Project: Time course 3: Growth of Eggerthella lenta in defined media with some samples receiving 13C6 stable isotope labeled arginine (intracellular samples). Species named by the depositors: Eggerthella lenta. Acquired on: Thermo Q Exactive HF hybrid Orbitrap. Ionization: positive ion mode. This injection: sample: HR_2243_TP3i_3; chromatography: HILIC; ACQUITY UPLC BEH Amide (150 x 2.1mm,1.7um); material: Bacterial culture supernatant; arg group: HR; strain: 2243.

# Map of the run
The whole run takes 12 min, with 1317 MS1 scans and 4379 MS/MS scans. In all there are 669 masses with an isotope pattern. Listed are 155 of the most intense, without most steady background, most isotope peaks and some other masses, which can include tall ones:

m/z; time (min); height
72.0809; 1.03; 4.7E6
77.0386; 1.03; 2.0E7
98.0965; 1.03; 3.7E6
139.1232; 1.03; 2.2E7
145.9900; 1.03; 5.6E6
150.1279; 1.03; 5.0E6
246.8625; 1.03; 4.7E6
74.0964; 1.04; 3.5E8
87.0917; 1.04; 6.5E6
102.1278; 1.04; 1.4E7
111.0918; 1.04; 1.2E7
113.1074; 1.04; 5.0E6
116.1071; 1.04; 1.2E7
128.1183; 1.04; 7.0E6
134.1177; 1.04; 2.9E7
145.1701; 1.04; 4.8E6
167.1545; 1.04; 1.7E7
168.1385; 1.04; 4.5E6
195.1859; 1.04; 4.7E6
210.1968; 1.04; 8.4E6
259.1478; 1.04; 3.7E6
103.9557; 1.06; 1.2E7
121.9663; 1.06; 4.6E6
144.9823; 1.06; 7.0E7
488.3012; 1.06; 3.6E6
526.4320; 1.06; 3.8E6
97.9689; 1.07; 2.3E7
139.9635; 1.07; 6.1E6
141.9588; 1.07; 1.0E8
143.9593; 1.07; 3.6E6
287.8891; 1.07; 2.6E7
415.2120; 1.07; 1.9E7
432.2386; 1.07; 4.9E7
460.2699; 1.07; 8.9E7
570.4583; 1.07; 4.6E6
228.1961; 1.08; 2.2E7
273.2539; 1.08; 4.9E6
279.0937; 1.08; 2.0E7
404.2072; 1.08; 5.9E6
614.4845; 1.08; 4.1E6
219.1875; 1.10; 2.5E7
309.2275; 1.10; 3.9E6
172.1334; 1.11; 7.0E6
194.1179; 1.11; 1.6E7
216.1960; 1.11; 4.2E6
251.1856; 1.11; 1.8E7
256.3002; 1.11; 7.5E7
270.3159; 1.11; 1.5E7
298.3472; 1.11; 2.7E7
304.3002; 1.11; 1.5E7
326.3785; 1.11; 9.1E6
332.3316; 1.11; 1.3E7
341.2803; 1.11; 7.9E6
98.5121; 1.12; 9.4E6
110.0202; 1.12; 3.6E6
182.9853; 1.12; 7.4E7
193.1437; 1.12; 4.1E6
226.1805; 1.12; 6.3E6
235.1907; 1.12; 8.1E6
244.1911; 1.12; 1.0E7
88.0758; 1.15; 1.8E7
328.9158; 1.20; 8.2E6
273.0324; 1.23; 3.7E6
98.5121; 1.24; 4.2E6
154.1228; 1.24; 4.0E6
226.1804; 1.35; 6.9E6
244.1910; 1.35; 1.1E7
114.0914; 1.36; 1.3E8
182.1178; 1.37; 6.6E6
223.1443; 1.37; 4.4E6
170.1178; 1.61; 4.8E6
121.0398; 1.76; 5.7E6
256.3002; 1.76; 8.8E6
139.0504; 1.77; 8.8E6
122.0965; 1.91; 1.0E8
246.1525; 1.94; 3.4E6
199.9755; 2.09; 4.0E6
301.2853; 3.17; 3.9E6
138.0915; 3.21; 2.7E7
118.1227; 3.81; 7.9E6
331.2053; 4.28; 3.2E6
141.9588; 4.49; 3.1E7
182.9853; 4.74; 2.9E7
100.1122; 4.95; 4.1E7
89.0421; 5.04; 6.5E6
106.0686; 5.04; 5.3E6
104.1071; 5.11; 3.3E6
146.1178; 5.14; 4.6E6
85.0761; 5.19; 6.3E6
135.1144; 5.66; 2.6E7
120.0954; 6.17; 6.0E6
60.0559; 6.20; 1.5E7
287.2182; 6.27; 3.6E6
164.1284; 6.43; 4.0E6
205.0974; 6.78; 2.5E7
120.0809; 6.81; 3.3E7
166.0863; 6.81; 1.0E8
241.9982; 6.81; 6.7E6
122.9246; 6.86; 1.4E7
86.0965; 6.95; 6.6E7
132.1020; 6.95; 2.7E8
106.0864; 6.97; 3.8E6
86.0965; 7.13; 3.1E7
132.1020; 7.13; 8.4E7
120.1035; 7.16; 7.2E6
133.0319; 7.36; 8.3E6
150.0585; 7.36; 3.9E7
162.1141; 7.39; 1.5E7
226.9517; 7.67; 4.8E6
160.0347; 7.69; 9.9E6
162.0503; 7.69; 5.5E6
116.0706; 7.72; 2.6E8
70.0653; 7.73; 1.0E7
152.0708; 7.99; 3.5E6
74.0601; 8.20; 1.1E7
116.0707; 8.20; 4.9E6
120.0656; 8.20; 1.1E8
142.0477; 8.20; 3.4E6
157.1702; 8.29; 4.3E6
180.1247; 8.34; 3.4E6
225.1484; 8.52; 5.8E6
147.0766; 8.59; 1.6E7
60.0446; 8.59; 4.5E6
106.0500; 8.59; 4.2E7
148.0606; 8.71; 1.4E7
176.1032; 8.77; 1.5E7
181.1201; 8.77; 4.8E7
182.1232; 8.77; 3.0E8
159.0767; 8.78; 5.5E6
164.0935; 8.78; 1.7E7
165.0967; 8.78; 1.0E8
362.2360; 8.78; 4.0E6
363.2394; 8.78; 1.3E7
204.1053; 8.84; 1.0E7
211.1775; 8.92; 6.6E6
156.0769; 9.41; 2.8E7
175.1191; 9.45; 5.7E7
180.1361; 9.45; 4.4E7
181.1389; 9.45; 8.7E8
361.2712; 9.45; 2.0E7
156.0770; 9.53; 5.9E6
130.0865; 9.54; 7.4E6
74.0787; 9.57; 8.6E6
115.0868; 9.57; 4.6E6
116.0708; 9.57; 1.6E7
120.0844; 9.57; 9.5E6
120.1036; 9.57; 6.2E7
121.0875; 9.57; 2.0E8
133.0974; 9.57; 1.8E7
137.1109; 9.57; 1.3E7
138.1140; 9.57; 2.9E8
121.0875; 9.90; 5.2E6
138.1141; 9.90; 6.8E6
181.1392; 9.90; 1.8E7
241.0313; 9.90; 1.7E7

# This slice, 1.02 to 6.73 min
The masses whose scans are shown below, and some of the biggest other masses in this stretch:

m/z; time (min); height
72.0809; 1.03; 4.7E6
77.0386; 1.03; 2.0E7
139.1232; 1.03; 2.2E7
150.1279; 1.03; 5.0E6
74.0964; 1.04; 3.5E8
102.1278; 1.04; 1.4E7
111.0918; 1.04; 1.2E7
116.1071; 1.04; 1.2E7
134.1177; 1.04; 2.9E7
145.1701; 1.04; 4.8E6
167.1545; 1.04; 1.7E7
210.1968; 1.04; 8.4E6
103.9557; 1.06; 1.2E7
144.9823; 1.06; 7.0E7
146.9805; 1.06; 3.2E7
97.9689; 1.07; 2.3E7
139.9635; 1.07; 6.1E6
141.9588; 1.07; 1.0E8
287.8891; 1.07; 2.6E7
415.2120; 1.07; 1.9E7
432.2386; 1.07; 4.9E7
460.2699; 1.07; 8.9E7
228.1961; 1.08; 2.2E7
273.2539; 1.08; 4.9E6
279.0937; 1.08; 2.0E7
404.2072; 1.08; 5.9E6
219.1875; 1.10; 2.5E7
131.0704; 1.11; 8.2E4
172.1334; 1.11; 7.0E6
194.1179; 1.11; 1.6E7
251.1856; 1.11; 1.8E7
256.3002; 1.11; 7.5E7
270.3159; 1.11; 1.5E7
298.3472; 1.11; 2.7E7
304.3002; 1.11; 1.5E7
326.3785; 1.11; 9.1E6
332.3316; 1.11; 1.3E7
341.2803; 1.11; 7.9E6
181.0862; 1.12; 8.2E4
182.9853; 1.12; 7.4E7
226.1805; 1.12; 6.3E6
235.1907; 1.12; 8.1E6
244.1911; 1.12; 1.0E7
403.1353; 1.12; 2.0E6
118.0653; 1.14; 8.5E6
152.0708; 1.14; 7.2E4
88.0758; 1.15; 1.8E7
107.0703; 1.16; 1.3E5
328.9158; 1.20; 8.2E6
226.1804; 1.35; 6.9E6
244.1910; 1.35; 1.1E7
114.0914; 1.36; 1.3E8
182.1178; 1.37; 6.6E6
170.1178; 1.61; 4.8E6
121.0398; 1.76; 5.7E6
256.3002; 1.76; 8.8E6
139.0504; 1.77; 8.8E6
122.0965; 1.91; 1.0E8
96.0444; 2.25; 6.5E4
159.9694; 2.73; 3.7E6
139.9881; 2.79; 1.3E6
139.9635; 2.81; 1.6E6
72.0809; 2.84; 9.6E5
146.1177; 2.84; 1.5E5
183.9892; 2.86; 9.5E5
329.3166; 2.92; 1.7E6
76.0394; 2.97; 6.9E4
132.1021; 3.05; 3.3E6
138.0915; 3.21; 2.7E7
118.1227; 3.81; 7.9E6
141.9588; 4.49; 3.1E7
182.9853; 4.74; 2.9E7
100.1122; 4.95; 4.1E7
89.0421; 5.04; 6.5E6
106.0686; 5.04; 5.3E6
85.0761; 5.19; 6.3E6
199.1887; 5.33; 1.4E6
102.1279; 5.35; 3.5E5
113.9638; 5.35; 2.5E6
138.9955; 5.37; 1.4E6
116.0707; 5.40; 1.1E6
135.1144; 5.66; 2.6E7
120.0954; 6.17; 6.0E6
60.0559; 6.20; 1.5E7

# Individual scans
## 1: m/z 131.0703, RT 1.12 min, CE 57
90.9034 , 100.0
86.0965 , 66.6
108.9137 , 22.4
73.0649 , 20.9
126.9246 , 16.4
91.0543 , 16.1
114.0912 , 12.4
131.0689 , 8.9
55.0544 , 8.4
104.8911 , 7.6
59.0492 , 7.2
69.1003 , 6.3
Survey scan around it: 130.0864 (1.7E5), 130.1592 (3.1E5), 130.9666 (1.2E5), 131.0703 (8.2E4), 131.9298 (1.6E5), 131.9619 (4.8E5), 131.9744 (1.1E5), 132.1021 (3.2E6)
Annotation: Low-mass fragments fit 73.0649 C4H9O+, 59.0492 C3H7O+, 55.0544 C4H7+. No formula scored well. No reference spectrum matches. The spectrum may be mixed.

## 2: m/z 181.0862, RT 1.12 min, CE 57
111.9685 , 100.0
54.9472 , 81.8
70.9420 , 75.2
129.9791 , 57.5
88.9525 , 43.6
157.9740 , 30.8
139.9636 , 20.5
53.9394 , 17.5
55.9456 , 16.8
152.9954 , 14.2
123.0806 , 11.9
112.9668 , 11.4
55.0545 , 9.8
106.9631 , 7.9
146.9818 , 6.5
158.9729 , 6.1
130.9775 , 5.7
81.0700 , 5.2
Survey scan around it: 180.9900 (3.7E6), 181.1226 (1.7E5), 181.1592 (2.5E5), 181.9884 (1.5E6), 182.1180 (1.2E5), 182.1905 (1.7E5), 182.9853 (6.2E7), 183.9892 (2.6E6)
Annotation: Tentative composition C10H13O3+. This spectrum alone may not be enough to confirm it. Some main peaks are unassigned, so the spectrum may be mixed. The spectrum may be mixed.

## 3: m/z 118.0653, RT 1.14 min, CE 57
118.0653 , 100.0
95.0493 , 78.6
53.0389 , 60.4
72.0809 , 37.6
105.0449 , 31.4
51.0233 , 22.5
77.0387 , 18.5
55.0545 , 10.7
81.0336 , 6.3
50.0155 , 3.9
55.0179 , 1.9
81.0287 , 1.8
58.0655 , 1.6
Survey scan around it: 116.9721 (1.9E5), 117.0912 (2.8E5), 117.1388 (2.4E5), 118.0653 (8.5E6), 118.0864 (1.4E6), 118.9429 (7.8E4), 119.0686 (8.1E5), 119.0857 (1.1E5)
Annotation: The ion is C8H8N+.

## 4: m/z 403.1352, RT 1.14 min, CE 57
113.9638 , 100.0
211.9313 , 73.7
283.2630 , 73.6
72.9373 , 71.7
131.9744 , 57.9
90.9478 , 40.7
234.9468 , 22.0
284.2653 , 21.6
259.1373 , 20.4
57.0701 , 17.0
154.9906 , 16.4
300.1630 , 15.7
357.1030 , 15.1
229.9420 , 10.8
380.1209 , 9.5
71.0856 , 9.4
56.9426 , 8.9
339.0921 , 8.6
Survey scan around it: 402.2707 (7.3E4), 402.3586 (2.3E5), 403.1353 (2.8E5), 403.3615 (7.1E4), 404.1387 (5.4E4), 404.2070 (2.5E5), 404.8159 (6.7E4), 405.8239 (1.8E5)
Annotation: Low-mass fragments fit 71.0856 C5H11+, 57.0701 C4H9+. No formula scored well. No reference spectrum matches.

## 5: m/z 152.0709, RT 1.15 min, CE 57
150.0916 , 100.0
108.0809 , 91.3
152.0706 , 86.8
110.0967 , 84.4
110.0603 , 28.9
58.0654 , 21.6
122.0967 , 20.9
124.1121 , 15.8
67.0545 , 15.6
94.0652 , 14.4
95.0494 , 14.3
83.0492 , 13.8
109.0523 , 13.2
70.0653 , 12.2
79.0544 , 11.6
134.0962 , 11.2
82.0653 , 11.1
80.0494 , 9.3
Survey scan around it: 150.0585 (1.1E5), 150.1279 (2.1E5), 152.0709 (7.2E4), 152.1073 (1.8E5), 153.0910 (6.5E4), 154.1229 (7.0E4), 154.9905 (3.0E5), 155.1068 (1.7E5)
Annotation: Likely formula C8H9NO2 ([M+H]+, ion C8H10NO2+). The spectrum may be mixed.

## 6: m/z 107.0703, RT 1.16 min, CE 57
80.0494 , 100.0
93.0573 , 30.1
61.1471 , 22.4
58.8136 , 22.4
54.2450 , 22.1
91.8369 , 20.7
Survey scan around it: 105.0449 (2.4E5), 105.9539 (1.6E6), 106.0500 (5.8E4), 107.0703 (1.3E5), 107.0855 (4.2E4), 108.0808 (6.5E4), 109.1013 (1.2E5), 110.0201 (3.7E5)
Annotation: Tentative composition C4H11O3+. This scan alone may not settle the call. Some main peaks are unassigned, so the spectrum may be mixed.

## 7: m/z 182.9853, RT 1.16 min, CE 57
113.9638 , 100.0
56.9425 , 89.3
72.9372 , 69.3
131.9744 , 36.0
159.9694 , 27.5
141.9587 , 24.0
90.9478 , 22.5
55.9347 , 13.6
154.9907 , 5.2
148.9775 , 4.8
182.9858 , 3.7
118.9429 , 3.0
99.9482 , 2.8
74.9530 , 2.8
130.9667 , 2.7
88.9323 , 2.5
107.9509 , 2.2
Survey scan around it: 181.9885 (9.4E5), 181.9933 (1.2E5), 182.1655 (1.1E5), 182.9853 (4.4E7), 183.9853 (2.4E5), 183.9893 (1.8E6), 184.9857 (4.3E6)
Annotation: Reads as inorganic or metal-containing ion.

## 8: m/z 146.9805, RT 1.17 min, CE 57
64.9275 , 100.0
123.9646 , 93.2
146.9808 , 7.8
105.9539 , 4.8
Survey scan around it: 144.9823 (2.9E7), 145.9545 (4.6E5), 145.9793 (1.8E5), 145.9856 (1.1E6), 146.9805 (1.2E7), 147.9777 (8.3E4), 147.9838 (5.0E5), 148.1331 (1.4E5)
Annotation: Reads as inorganic or metal-containing ion.

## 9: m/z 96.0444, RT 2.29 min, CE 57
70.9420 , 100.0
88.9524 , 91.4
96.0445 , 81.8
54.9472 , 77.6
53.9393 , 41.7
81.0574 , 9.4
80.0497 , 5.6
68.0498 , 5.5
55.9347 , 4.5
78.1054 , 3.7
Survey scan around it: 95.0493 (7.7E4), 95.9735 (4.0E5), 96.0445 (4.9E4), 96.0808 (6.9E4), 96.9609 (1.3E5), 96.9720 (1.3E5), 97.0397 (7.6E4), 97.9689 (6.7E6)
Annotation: Tentative composition C5H6NO+. This spectrum alone may not be enough to confirm it. Some main peaks are unassigned, so the spectrum may be mixed. The spectrum may be mixed.

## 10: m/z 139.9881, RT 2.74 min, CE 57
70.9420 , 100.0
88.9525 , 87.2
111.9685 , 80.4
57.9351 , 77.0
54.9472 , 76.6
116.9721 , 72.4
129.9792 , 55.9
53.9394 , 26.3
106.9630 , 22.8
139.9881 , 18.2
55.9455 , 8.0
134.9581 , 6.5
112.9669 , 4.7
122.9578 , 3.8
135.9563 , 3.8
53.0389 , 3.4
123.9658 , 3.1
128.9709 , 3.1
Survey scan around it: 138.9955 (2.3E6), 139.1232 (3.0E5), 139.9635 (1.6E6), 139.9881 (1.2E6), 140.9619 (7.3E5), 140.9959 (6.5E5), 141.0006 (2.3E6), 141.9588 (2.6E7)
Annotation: Reads as inorganic or metal-containing ion. The spectrum may be mixed.

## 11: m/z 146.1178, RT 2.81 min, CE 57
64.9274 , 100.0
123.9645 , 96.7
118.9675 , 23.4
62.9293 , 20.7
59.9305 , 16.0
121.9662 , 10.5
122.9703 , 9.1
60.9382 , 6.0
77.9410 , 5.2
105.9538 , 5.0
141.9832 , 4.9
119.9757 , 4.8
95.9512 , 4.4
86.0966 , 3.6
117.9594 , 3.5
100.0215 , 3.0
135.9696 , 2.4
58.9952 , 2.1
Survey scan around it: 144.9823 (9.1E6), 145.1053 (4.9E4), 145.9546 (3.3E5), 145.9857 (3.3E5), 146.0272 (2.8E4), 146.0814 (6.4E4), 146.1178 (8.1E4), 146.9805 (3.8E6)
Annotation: Tentative composition C7H16NO2+. Some main peaks are unassigned, so the spectrum may be mixed. The spectrum may be mixed.

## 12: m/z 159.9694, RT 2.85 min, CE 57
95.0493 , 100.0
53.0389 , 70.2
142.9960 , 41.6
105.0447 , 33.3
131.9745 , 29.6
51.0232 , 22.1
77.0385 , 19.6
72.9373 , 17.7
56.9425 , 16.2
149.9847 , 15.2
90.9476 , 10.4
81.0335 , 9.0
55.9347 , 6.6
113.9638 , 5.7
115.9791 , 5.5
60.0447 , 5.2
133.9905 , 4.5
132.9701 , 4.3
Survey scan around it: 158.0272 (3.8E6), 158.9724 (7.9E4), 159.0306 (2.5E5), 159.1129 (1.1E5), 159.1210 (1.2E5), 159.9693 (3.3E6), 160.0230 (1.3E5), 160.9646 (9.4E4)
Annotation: Mass differences fit CO to 131.9745. No formula scored well. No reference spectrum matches.

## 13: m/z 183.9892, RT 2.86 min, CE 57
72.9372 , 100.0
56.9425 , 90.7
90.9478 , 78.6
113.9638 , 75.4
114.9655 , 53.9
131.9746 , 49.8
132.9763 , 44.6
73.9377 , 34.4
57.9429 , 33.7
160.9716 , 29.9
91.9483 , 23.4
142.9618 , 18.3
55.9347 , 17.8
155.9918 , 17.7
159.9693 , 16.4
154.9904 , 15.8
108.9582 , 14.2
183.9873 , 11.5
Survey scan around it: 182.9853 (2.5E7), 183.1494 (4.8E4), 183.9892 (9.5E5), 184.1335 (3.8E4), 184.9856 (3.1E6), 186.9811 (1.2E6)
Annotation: Reads as inorganic or metal-containing ion.

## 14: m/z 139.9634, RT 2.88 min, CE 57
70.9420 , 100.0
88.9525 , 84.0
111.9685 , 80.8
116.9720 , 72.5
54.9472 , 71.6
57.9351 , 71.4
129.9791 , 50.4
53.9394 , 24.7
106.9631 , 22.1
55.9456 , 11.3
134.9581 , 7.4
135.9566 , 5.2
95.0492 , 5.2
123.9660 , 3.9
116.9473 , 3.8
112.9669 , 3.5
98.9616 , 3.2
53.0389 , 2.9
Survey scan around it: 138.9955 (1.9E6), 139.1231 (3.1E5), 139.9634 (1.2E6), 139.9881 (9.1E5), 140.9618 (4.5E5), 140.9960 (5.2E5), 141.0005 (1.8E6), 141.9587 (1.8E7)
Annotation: Reads as inorganic or metal-containing ion.

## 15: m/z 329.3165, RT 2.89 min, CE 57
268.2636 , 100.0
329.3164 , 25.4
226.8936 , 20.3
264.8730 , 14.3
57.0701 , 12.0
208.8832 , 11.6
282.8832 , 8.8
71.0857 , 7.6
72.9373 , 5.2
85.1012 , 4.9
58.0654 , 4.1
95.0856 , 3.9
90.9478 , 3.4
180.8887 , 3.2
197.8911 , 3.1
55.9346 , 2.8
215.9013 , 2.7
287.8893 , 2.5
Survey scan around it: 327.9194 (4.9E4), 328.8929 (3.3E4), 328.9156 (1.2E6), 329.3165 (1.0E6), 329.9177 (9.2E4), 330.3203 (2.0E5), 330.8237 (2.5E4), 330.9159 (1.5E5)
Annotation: [M+H]+ of C19H40N2O2; probably N,N-dimethyl-3-(tetradecanoylamino)propan-1-amine oxide, CCCCCCCCCCCCCC(=O)NCCC[N+](C)(C)[O-] or a near isomer. Class: Fatty Acyls. The spectrum may be mixed.
Peak formulas, by exact mass:
  57.0701: C4H9+
  58.0654: C3H8N+
  71.0857: C5H11+
  85.1012: C6H13+
  268.2636: C17H34NO+ (C2H7NO lost)
  329.3164: precursor

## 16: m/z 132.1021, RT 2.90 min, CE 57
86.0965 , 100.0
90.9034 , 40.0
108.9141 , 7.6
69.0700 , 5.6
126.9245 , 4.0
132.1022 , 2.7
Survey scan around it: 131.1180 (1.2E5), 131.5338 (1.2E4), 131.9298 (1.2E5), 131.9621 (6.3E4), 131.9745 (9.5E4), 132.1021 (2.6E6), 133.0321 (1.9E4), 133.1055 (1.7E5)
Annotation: Tentatively Leucine, CC(C)CC(N)C(=O)O or a related isomer (C6H13NO2, [M+H]+).
Peak formulas, by exact mass:
  69.0700: C5H9+ (CH5NO2 lost)
  86.0965: C5H12N+ (CH2O2 lost)
  132.1022: precursor

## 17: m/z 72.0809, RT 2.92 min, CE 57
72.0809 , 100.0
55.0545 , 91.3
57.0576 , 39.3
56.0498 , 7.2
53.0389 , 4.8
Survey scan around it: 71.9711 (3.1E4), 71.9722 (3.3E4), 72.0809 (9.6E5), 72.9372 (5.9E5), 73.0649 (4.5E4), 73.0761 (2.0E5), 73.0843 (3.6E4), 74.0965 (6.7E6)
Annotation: Likely formula C4H9N ([M+H]+, ion C4H10N+).
Peak formulas, by exact mass:
  55.0545: C4H7+ (NH3 lost)
  56.0498: C3H6N+ (CH4 lost)
  72.0809: precursor
Candidates, with the chance of each:
  Pyrrolidine, C1CCNC1 as [M+H]+, p=0.42
  1-amino-2-methylpropan-2-ol, CC(C)(O)CN as [M+H-H2O]+, p=0.05
  other, p=0.53

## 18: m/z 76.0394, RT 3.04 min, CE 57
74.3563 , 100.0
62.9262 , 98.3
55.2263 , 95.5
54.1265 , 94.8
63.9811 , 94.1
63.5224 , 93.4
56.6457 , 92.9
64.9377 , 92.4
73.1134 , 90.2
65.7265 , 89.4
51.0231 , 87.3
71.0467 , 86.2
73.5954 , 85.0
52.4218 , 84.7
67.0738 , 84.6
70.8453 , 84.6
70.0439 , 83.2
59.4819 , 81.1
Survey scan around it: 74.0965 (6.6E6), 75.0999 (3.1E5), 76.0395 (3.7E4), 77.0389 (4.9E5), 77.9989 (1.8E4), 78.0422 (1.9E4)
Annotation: Tentative composition C2H6NO2+. Some main peaks are unassigned, so the spectrum may be mixed.

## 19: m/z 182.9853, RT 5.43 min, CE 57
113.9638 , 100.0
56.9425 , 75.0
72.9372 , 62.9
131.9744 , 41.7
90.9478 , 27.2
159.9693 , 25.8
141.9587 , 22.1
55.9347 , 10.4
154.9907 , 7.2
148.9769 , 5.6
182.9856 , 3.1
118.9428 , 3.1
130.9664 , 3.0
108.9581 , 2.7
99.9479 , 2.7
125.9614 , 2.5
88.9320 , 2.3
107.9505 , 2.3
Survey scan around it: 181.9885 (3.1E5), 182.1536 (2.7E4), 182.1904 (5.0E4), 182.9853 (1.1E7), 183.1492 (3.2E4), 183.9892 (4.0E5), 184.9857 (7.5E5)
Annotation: Reads as inorganic or metal-containing ion.

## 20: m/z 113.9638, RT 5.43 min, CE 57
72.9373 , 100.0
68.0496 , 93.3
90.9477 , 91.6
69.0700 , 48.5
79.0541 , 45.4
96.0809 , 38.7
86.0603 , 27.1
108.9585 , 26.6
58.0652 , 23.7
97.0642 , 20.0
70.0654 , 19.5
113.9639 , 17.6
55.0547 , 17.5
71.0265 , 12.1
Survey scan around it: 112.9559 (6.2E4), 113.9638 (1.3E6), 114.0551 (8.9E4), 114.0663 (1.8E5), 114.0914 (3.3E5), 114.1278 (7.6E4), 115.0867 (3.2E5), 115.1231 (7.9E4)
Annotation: Likely iron adduct ion: FeC2H4NO+.

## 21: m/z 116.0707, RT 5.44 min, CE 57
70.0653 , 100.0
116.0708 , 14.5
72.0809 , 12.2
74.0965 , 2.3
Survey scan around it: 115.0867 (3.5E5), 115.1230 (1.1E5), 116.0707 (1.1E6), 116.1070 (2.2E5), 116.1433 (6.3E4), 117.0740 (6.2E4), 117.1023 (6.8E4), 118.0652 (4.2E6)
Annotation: Likely formula C5H9NO2 ([M+H]+, ion C5H10NO2+).
Peak formulas, by exact mass:
  70.0653: C4H8N+ (CH2O2 lost)
  72.0809: C4H10N+ (CO2 lost)
  116.0708: precursor
Candidates for C5H9NO2 [M+H]+, with the chance of each:
  Proline, O=C(O)C1CCCN1, p=0.32
  other, p=0.68

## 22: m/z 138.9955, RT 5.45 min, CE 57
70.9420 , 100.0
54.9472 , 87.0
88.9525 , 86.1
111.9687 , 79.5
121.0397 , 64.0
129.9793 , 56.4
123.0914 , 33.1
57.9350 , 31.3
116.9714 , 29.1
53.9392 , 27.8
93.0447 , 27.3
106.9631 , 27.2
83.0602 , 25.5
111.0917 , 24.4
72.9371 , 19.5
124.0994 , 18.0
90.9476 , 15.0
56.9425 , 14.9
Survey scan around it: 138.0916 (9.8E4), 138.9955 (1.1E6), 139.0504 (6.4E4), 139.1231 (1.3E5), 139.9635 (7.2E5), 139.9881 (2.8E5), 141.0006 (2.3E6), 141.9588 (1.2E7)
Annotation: Reads as inorganic or metal-containing ion.

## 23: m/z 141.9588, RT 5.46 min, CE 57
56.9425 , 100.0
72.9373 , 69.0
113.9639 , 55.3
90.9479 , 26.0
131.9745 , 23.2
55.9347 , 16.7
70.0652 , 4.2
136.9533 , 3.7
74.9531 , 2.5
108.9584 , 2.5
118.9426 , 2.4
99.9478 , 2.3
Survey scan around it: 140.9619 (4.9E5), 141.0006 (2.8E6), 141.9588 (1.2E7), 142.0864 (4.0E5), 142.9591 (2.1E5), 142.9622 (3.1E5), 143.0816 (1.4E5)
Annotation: Reads as inorganic or metal-containing ion.

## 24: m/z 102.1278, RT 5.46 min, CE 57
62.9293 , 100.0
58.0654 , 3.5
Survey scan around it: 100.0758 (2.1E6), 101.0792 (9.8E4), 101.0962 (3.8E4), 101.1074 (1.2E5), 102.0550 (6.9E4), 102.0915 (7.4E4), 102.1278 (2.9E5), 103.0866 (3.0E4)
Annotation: Tentative composition C6H16N+. Some main peaks are unassigned, so the spectrum may be mixed.

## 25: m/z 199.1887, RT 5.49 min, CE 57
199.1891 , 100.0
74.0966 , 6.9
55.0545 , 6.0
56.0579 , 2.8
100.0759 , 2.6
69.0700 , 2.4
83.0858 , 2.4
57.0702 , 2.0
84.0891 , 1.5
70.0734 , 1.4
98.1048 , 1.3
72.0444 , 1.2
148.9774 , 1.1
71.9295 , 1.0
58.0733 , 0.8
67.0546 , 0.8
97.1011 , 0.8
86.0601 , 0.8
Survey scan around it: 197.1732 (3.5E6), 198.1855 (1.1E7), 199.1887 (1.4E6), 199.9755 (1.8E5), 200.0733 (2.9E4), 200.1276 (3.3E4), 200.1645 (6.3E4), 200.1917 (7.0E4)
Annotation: Low-mass fragments fit 74.0966 C4H12N+. No formula scored well. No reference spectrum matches.

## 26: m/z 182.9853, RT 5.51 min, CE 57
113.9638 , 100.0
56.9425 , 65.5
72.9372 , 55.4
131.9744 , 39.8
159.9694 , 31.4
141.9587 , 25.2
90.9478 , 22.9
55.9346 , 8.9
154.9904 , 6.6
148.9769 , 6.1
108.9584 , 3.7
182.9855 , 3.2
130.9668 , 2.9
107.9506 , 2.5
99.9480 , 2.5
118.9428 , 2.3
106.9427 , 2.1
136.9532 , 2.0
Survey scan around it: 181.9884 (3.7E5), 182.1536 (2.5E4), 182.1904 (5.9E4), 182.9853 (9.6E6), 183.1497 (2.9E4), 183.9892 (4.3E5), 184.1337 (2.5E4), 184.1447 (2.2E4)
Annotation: Reads as inorganic or metal-containing ion.

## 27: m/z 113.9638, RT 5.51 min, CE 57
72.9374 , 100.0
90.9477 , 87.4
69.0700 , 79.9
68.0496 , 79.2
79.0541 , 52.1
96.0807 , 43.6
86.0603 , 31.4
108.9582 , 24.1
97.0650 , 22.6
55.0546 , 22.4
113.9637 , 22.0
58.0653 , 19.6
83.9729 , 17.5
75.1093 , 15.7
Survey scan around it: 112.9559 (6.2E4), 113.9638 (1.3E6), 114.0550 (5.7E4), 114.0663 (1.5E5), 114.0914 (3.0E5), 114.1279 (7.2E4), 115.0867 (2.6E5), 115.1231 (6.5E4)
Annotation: Likely iron adduct ion: FeC2H4NO+.

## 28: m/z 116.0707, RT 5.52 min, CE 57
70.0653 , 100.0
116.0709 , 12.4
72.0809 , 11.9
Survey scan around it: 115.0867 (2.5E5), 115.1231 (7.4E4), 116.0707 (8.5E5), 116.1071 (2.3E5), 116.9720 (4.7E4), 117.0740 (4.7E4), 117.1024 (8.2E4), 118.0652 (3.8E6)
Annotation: Likely formula C5H9NO2 ([M+H]+, ion C5H10NO2+). Class: Carboxylic acids and derivatives.
Peak formulas, by exact mass:
  70.0653: C4H8N+ (CH2O2 lost)
  72.0809: C4H10N+ (CO2 lost)
  116.0709: precursor
Candidates for C5H9NO2 [M+H]+, with the chance of each:
  Proline, O=C(O)C1CCCN1, p=0.32
  other, p=0.68

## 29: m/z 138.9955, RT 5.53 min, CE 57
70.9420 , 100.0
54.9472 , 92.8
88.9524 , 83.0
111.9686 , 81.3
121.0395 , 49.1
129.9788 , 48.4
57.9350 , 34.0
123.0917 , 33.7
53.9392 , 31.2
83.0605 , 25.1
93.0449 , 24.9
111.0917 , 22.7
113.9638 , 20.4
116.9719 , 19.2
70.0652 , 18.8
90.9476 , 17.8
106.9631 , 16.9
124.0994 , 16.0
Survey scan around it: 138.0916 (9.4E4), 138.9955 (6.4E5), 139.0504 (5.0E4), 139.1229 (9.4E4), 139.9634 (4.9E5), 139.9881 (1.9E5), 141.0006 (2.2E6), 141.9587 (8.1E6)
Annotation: Reads as inorganic or metal-containing ion.

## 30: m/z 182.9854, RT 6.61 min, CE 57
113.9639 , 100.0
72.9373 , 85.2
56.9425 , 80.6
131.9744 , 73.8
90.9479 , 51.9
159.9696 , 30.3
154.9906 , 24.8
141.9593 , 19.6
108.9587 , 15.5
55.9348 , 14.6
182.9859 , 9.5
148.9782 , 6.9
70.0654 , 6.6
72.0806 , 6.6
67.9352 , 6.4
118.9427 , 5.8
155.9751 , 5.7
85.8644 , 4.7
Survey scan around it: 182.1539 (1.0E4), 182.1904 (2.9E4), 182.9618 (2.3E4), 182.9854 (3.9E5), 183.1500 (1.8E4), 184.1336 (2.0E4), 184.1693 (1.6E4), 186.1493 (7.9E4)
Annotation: Reads as inorganic or metal-containing ion.

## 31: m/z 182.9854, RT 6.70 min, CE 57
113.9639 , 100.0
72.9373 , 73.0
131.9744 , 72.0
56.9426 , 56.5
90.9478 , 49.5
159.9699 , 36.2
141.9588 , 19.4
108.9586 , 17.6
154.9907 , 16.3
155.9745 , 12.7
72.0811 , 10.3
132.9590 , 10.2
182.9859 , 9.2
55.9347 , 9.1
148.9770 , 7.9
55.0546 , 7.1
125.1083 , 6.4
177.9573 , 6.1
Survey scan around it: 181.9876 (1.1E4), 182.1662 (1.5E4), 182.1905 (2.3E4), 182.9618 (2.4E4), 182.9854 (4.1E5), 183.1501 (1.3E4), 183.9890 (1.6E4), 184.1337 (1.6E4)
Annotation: Reads as inorganic or metal-containing ion.

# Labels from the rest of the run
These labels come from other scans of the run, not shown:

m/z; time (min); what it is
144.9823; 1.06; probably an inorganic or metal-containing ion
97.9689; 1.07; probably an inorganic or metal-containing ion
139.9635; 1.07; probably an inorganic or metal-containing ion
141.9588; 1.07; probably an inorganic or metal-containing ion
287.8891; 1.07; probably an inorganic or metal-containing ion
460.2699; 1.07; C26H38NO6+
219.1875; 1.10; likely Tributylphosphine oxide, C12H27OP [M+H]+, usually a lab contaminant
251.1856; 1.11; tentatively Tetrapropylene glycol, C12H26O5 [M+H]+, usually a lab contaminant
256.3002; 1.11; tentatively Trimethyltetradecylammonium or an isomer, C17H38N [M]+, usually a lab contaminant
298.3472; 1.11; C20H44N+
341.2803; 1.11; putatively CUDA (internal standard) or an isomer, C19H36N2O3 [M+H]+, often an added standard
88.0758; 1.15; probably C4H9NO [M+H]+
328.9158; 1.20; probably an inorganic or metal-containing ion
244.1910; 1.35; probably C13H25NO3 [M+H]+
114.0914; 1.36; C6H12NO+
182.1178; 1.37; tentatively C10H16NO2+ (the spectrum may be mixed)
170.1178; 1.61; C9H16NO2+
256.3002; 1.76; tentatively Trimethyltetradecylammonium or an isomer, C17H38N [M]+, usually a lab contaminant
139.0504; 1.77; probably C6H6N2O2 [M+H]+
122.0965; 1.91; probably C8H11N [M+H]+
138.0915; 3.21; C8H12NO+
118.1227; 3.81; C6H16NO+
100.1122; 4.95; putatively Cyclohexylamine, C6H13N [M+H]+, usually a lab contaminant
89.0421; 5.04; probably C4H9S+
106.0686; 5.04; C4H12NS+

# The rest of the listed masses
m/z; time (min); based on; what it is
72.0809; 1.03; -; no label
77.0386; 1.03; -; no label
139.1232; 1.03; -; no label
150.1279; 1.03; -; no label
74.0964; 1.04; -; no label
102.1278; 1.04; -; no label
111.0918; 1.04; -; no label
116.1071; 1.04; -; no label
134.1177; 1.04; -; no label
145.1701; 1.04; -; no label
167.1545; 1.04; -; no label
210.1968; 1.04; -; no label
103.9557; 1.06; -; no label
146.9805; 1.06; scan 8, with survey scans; probably an isotope peak of 144.9823
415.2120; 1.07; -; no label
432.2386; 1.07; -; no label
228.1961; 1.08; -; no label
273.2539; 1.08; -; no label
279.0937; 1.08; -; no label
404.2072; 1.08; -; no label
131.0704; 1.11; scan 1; no label
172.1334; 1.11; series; likely a PEG-type polymer or detergent, one of a series with steps of C2H4O
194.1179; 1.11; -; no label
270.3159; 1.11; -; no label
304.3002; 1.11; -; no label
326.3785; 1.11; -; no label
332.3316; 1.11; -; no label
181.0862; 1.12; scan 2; tentatively C10H13O3+ (the spectrum may be mixed)
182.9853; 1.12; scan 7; probably an inorganic or metal-containing ion
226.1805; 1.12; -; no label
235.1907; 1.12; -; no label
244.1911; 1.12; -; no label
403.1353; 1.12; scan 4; no label
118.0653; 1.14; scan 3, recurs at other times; probably C8H8N+ (perhaps background, or a peak's tail)
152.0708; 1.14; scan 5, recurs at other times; probably C8H9NO2 [M+H]+ (the spectrum may be mixed) (perhaps background, or a peak's tail)
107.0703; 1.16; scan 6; tentatively C4H11O3+ (the spectrum may be mixed)
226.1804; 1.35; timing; probably [M+H-H2O]+ of the molecule that gives 244.1910 (C13H25NO3)
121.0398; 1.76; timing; probably [M+H-H2O]+ of the molecule that gives 139.0504 (C6H6N2O2)
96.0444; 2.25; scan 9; tentatively C5H6NO+ (the spectrum may be mixed)
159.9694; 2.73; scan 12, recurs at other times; no label (perhaps background, or a peak's tail)
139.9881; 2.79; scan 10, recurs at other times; probably an inorganic or metal-containing ion (perhaps background, or a peak's tail)
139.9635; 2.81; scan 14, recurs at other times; probably an inorganic or metal-containing ion (perhaps background, or a peak's tail)
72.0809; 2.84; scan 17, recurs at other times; probably C4H9N [M+H]+ (perhaps background, or a peak's tail)
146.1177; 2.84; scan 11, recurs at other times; tentatively C7H16NO2+ (the spectrum may be mixed) (perhaps background, or a peak's tail)
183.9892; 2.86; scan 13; probably an inorganic or metal-containing ion
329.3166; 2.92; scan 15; likely N,N-dimethyl-3-(tetradecanoylamino)propan-1-amine oxide or an isomer, C19H40N2O2 [M+H]+ (the spectrum may be mixed), usually a lab contaminant
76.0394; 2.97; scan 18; tentatively C2H6NO2+ (the spectrum may be mixed)
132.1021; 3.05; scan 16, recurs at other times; tentatively Leucine or an isomer, C6H13NO2 [M+H]+ (perhaps background, or a peak's tail)
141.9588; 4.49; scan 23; probably an inorganic or metal-containing ion
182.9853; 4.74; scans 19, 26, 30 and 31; probably an inorganic or metal-containing ion
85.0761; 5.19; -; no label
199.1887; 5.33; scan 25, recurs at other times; no label (perhaps background, or a peak's tail)
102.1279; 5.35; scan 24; tentatively C6H16N+ (the spectrum may be mixed)
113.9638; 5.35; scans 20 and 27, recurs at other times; probably an iron adduct ion (perhaps background, or a peak's tail)
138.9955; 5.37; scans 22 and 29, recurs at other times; probably an inorganic or metal-containing ion (perhaps background, or a peak's tail)
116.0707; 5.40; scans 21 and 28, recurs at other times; probably C5H9NO2 [M+H]+ (perhaps background, or a peak's tail)
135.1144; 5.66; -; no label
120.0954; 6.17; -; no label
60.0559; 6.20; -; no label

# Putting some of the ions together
- At 1.35 min, 2 masses probably come from one molecule, C13H25NO3: 244.1910 [M+H]+ and 226.1804 [M+H-H2O]+.
- At 1.77 min, 2 masses probably come from one molecule, C6H6N2O2: 139.0504 [M+H]+ and 121.0398 [M+H-H2O]+.